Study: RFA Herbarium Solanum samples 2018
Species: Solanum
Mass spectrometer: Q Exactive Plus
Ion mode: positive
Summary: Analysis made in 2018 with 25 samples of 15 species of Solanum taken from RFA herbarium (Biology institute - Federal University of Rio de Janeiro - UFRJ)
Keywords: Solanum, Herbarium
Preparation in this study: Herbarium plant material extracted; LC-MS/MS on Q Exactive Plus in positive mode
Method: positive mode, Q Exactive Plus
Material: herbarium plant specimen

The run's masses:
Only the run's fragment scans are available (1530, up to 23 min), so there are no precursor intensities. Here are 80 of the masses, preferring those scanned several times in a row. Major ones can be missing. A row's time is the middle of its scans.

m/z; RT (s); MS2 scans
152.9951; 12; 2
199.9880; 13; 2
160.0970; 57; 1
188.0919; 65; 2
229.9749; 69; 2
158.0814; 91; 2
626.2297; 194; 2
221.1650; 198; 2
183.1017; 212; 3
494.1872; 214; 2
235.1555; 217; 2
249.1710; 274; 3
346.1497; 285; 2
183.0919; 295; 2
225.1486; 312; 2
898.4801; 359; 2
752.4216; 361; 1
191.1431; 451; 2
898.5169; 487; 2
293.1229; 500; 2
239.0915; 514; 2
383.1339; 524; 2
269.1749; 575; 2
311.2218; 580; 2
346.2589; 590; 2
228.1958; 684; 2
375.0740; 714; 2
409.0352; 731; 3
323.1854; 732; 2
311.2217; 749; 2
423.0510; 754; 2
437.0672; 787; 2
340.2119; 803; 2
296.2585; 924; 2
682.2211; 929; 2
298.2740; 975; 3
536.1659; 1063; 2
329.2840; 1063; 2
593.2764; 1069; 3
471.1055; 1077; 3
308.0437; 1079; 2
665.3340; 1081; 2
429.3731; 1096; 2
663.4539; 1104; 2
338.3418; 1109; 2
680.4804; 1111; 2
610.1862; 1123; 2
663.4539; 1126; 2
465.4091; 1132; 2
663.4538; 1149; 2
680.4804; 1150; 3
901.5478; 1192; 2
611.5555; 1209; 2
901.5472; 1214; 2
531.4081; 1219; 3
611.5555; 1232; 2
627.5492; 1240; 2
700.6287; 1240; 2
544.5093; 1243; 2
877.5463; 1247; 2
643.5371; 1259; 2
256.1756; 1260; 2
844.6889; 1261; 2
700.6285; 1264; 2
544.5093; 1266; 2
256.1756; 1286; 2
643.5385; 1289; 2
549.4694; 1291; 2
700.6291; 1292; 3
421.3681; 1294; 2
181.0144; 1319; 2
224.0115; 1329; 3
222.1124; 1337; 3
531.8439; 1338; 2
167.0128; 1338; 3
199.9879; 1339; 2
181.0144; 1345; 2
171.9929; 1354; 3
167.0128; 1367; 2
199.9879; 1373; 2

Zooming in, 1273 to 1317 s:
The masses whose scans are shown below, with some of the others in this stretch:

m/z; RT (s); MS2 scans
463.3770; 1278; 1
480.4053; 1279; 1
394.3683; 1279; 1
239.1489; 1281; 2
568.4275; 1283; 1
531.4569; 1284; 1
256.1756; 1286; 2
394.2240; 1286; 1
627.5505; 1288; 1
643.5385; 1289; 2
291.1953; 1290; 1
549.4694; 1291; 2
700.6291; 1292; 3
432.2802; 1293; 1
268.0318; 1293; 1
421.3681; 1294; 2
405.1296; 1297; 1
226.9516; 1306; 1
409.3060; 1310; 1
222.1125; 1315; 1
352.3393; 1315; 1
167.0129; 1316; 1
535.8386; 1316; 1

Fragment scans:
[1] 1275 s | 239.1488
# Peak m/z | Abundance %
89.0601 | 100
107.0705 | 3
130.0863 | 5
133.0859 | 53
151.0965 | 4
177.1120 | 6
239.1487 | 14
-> Likely pentaethylene glycol, OCCOCCOCCOCCOCCO (C10H22O6, [M+H]+).
Assigned peaks:
239.1487 C10H23O6+ precursor
177.1120 C8H17O4+ (*CCOCCOCCOCCO)
151.0965 C6H15O4+ (*OCCOCCOCCO)
133.0859 C6H13O3+ (*CCOCCOCCO)
89.0601 C4H9O2+ (*CCOCCO)
Structure candidates for C10H22O6 [M+H]+, most likely first:
pentaethylene glycol, OCCOCCOCCOCCOCCO: 90%
other: 10%

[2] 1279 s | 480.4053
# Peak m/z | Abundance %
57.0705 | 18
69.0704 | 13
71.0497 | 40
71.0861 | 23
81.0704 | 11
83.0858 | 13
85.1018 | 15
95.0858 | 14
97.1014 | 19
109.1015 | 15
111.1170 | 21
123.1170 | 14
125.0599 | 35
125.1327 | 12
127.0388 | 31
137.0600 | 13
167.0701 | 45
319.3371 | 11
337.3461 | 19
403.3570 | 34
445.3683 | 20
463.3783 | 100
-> Ion C29H54NO4+, likely [M+NH4]+ of C29H50O4; structure open.
Assigned peaks:
463.3783 C29H51O4+
445.3683 C29H49O3+
403.3570 C27H47O2+
337.3461 C23H45O+
167.0701 C9H11O3+
137.0600 C8H9O2+
127.0388 C6H7O3+
125.1327 C9H17+
125.0599 C7H9O2+
123.1170 C9H15+
111.1170 C8H15+
109.1015 C8H13+
97.1014 C7H13+
95.0858 C7H11+
85.1018 C6H13+
83.0858 C6H11+
81.0704 C6H9+
71.0861 C5H11+
71.0497 C4H7O+
69.0704 C5H9+
57.0705 C4H9+
Structure candidates for C29H50O4 [M+NH4]+, most likely first:
Alpha-Tocospiro A, CC(=O)C1(O)C(C)=C(C)C(=O)C12CCC(C)(CCCC(C)CCCC(C)CCCC(C)C)O2: 15%
CC(=O)C12OC(C)(CCCC(C)CCCC(C)CCCC(C)C)CCC1(O)C(=O)C(C)=C2C: 5%
other: 80%

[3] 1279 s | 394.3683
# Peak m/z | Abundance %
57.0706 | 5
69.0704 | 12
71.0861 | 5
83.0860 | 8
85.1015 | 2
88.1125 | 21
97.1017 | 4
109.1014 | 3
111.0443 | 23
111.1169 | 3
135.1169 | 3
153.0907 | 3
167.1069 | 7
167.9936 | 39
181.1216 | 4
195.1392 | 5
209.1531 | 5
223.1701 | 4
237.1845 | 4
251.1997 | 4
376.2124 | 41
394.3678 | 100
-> By mass alone: 167.1069 C10H15O2+, 135.1169 C10H15+, 111.1169 C8H15+, 111.0443 C6H7O2+, 109.1014 C8H13+, 88.1125 C5H14N+, 85.1015 C6H13+, 83.0860 C6H11+.

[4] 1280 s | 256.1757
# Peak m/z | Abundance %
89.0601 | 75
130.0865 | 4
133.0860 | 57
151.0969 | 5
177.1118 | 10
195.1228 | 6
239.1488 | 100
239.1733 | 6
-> [M+NH4]+ of C10H22O6; best candidate, uncertain: pentaethylene glycol, OCCOCCOCCOCCOCCO. Likely class: Organooxygen compounds.
Assigned peaks:
239.1488 C10H23O6+
195.1228 C8H19O5+
177.1118 C8H17O4+
151.0969 C6H15O4+
133.0860 C6H13O3+
89.0601 C4H9O2+
Structure candidates for C10H22O6 [M+NH4]+, most likely first:
pentaethylene glycol, OCCOCCOCCOCCOCCO: 51%
other: 49%

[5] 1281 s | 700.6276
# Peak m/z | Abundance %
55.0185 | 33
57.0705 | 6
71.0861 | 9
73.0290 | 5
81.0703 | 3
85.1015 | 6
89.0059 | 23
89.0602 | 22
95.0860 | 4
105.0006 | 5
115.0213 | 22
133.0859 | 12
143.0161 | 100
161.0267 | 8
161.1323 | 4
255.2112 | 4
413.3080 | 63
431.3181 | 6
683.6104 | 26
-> By mass alone: 133.0859 C6H13O3+, 89.0602 C4H9O2+, 85.1015 C6H13+. Often a marker: 89.0602 (polyethylene glycol unit); isomers are possible.

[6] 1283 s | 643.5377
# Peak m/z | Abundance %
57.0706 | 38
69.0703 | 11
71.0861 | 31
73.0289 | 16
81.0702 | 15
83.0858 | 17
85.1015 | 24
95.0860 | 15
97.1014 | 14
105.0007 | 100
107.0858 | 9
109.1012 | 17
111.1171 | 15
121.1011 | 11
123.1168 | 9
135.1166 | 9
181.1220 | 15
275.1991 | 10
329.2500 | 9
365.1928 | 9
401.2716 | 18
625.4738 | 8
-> By mass alone: 135.1166 C10H15+, 123.1168 C9H15+, 121.1011 C9H13+, 111.1171 C8H15+, 109.1012 C8H13+, 107.0858 C8H11+, 97.1014 C7H13+, 95.0860 C7H11+, 85.1015 C6H13+, 83.0858 C6H11+, 81.0702 C6H9+, 73.0289 C3H5O2+, 69.0703 C5H9+.

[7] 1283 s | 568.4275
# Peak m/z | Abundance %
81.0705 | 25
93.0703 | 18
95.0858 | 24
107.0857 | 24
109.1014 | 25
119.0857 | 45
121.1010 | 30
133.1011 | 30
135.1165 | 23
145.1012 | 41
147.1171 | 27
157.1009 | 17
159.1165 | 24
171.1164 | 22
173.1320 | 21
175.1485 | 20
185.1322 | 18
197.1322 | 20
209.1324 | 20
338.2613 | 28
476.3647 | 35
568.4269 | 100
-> By mass alone: 173.1320 C13H17+, 159.1165 C12H15+, 157.1009 C12H13+, 147.1171 C11H15+, 145.1012 C11H13+, 135.1165 C10H15+, 133.1011 C10H13+, 121.1010 C9H13+, 119.0857 C9H11+, 109.1014 C8H13+, 107.0857 C8H11+, 95.0858 C7H11+, 93.0703 C7H9+.

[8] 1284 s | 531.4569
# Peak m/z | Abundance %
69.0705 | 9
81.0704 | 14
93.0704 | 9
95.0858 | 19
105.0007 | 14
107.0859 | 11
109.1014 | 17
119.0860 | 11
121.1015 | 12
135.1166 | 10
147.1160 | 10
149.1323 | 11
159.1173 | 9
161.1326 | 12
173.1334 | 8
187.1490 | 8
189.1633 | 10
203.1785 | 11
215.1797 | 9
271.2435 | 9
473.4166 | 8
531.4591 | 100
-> By mass alone: 161.1326 C12H17+, 159.1173 C12H15+, 149.1323 C11H17+, 135.1166 C10H15+, 121.1015 C9H13+, 119.0860 C9H11+, 109.1014 C8H13+, 107.0859 C8H11+, 95.0858 C7H11+.

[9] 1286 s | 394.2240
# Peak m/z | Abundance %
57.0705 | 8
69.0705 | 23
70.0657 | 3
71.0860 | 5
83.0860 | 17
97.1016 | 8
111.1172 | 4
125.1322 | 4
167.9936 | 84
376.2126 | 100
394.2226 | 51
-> Losses from the precursor: H2O to 376.2126. By mass alone: 97.1016 C7H13+, 83.0860 C6H11+.

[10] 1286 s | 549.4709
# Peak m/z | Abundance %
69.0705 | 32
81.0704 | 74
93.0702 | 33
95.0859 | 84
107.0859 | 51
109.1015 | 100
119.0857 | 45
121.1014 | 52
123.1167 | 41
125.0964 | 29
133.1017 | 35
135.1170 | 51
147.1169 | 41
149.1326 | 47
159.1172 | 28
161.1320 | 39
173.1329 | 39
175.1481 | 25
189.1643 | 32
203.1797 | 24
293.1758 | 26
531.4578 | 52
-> Candidate ion formulas, none certain: C31H65O7+, score 0.65. Top candidate: [M+H]+ of C31H64O7. Under C31H65O7+: assigned ions: 203.1797 C15H23+, 189.1643 C14H21+, 175.1481 C13H19+, 173.1329 C13H17+, 161.1320 C12H17+, 159.1172 C12H15+, 149.1326 C11H17+, 147.1169 C11H15+, 135.1170 C10H15+, 133.1017 C10H13+, 125.0964 C8H13O+, 123.1167 C9H15+, 121.1014 C9H13+, 119.0857 C9H11+, 109.1015 C8H13+, 107.0859 C8H11+, 95.0859 C7H11+, 93.0702 C7H9+, 81.0704 C6H9+, 69.0705 C5H9+.

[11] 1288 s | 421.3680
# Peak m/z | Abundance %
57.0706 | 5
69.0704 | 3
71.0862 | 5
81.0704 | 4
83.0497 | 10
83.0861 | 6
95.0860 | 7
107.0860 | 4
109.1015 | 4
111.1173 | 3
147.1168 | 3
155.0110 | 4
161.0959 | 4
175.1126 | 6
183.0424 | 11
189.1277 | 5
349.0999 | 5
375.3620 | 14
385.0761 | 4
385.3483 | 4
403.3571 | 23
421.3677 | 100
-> Ion formula C27H49O3+; adduct and structure open.
Assigned peaks:
421.3677 C27H49O3+ precursor
403.3571 C27H47O2+
375.3620 C26H47O+
189.1277 C13H17O+
175.1126 C12H15O+
161.0959 C11H13O+
147.1168 C11H15+
111.1173 C8H15+
109.1015 C8H13+
107.0860 C8H11+
95.0860 C7H11+
83.0861 C6H11+
83.0497 C5H7O+
81.0704 C6H9+
71.0862 C5H11+
69.0704 C5H9+
57.0706 C4H9+

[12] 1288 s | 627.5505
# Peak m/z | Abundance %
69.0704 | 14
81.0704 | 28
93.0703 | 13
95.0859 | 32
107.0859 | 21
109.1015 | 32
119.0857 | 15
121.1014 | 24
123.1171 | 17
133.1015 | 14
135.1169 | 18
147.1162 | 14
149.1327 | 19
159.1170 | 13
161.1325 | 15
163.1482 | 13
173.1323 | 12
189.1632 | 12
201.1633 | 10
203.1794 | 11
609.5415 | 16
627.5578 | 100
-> By mass alone: 173.1323 C13H17+, 163.1482 C12H19+, 161.1325 C12H17+, 159.1170 C12H15+, 149.1327 C11H17+, 135.1169 C10H15+, 133.1015 C10H13+, 123.1171 C9H15+, 121.1014 C9H13+, 119.0857 C9H11+, 109.1015 C8H13+, 107.0859 C8H11+, 95.0859 C7H11+, 93.0703 C7H9+.

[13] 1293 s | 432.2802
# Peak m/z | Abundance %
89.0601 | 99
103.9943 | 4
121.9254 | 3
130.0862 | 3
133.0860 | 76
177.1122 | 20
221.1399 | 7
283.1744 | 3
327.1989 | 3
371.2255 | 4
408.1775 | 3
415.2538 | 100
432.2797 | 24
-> [M+NH4]+ of C18H38O10: Nonaethylene glycol, OCCOCCOCCOCCOCCOCCOCCOCCOCCO, or an isomer much like it.
Assigned peaks:
432.2797 C18H42NO10+ precursor
415.2538 C18H39O10+
177.1122 C8H17O4+
133.0860 C6H13O3+
89.0601 C4H9O2+
Structure candidates for C18H38O10 [M+NH4]+, most likely first:
Nonaethylene glycol, OCCOCCOCCOCCOCCOCCOCCOCCOCCO: 44%
other: 56%

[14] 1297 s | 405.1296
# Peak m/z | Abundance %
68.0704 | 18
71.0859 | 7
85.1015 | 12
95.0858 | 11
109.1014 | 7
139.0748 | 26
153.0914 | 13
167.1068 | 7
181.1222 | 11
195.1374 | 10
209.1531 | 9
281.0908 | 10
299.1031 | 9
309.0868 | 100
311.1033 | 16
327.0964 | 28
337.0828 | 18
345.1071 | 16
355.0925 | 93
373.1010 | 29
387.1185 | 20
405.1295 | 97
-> Losses from the precursor: H2O to 387.1185. By mass alone: 167.1068 C10H15O2+, 153.0914 C9H13O2+, 109.1014 C8H13+, 95.0858 C7H11+, 85.1015 C6H13+, 71.0859 C5H11+.

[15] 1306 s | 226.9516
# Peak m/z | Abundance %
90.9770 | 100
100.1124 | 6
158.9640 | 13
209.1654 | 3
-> Likely salt cluster ion.

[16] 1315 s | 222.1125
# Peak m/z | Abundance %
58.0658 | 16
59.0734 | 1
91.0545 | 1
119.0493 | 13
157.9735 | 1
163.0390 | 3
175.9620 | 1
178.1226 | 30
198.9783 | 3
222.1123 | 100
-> Ion formula C12H16NO3+; adduct and structure open.
Assigned peaks:
222.1123 C12H16NO3+ precursor
178.1226 C11H16NO+
163.0390 C9H7O3+
119.0493 C8H7O+
91.0545 C7H7+
58.0658 C3H8N+
Structure candidates for C12H16NO3 [M]+, most likely first:
C[N+](C)(C)CC(=O)c1ccc(C(=O)O)cc1 (in silico): 9%
C[N+](C)(C)C(C(=O)O)C(=O)c1ccccc1 (in silico): 7%
other: 84%

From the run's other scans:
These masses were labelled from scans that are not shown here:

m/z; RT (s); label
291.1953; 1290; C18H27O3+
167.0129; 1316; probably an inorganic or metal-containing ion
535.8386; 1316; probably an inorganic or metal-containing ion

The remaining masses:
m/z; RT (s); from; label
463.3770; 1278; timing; probably [M+H]+ of the molecule that gives 480.4053 (C29H50O4)
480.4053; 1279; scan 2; probably C29H50O4 [M+NH4]+
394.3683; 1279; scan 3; unlabelled
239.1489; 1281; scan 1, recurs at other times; likely pentaethylene glycol, C10H22O6 [M+H]+, usually a lab contaminant (perhaps background, or a peak's tail)
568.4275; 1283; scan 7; unlabelled
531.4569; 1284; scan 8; unlabelled
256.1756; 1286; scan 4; tentatively pentaethylene glycol, C10H22O6 [M+NH4]+, usually a lab contaminant
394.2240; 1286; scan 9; unlabelled
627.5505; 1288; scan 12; unlabelled
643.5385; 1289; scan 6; unlabelled
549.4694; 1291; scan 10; unlabelled
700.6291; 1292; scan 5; unlabelled
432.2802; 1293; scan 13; Nonaethylene glycol or an isomer, C18H38O10 [M+NH4]+, usually a lab contaminant
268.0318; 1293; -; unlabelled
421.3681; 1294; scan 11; C27H49O3+
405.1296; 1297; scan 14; unlabelled
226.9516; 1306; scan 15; probably a salt cluster ion
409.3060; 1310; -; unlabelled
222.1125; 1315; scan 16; C12H16NO3+
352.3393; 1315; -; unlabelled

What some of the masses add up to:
- At 1279 s, 2 masses probably come from one molecule, C29H50O4: 480.4053 [M+NH4]+ and 463.3770 [M+H]+.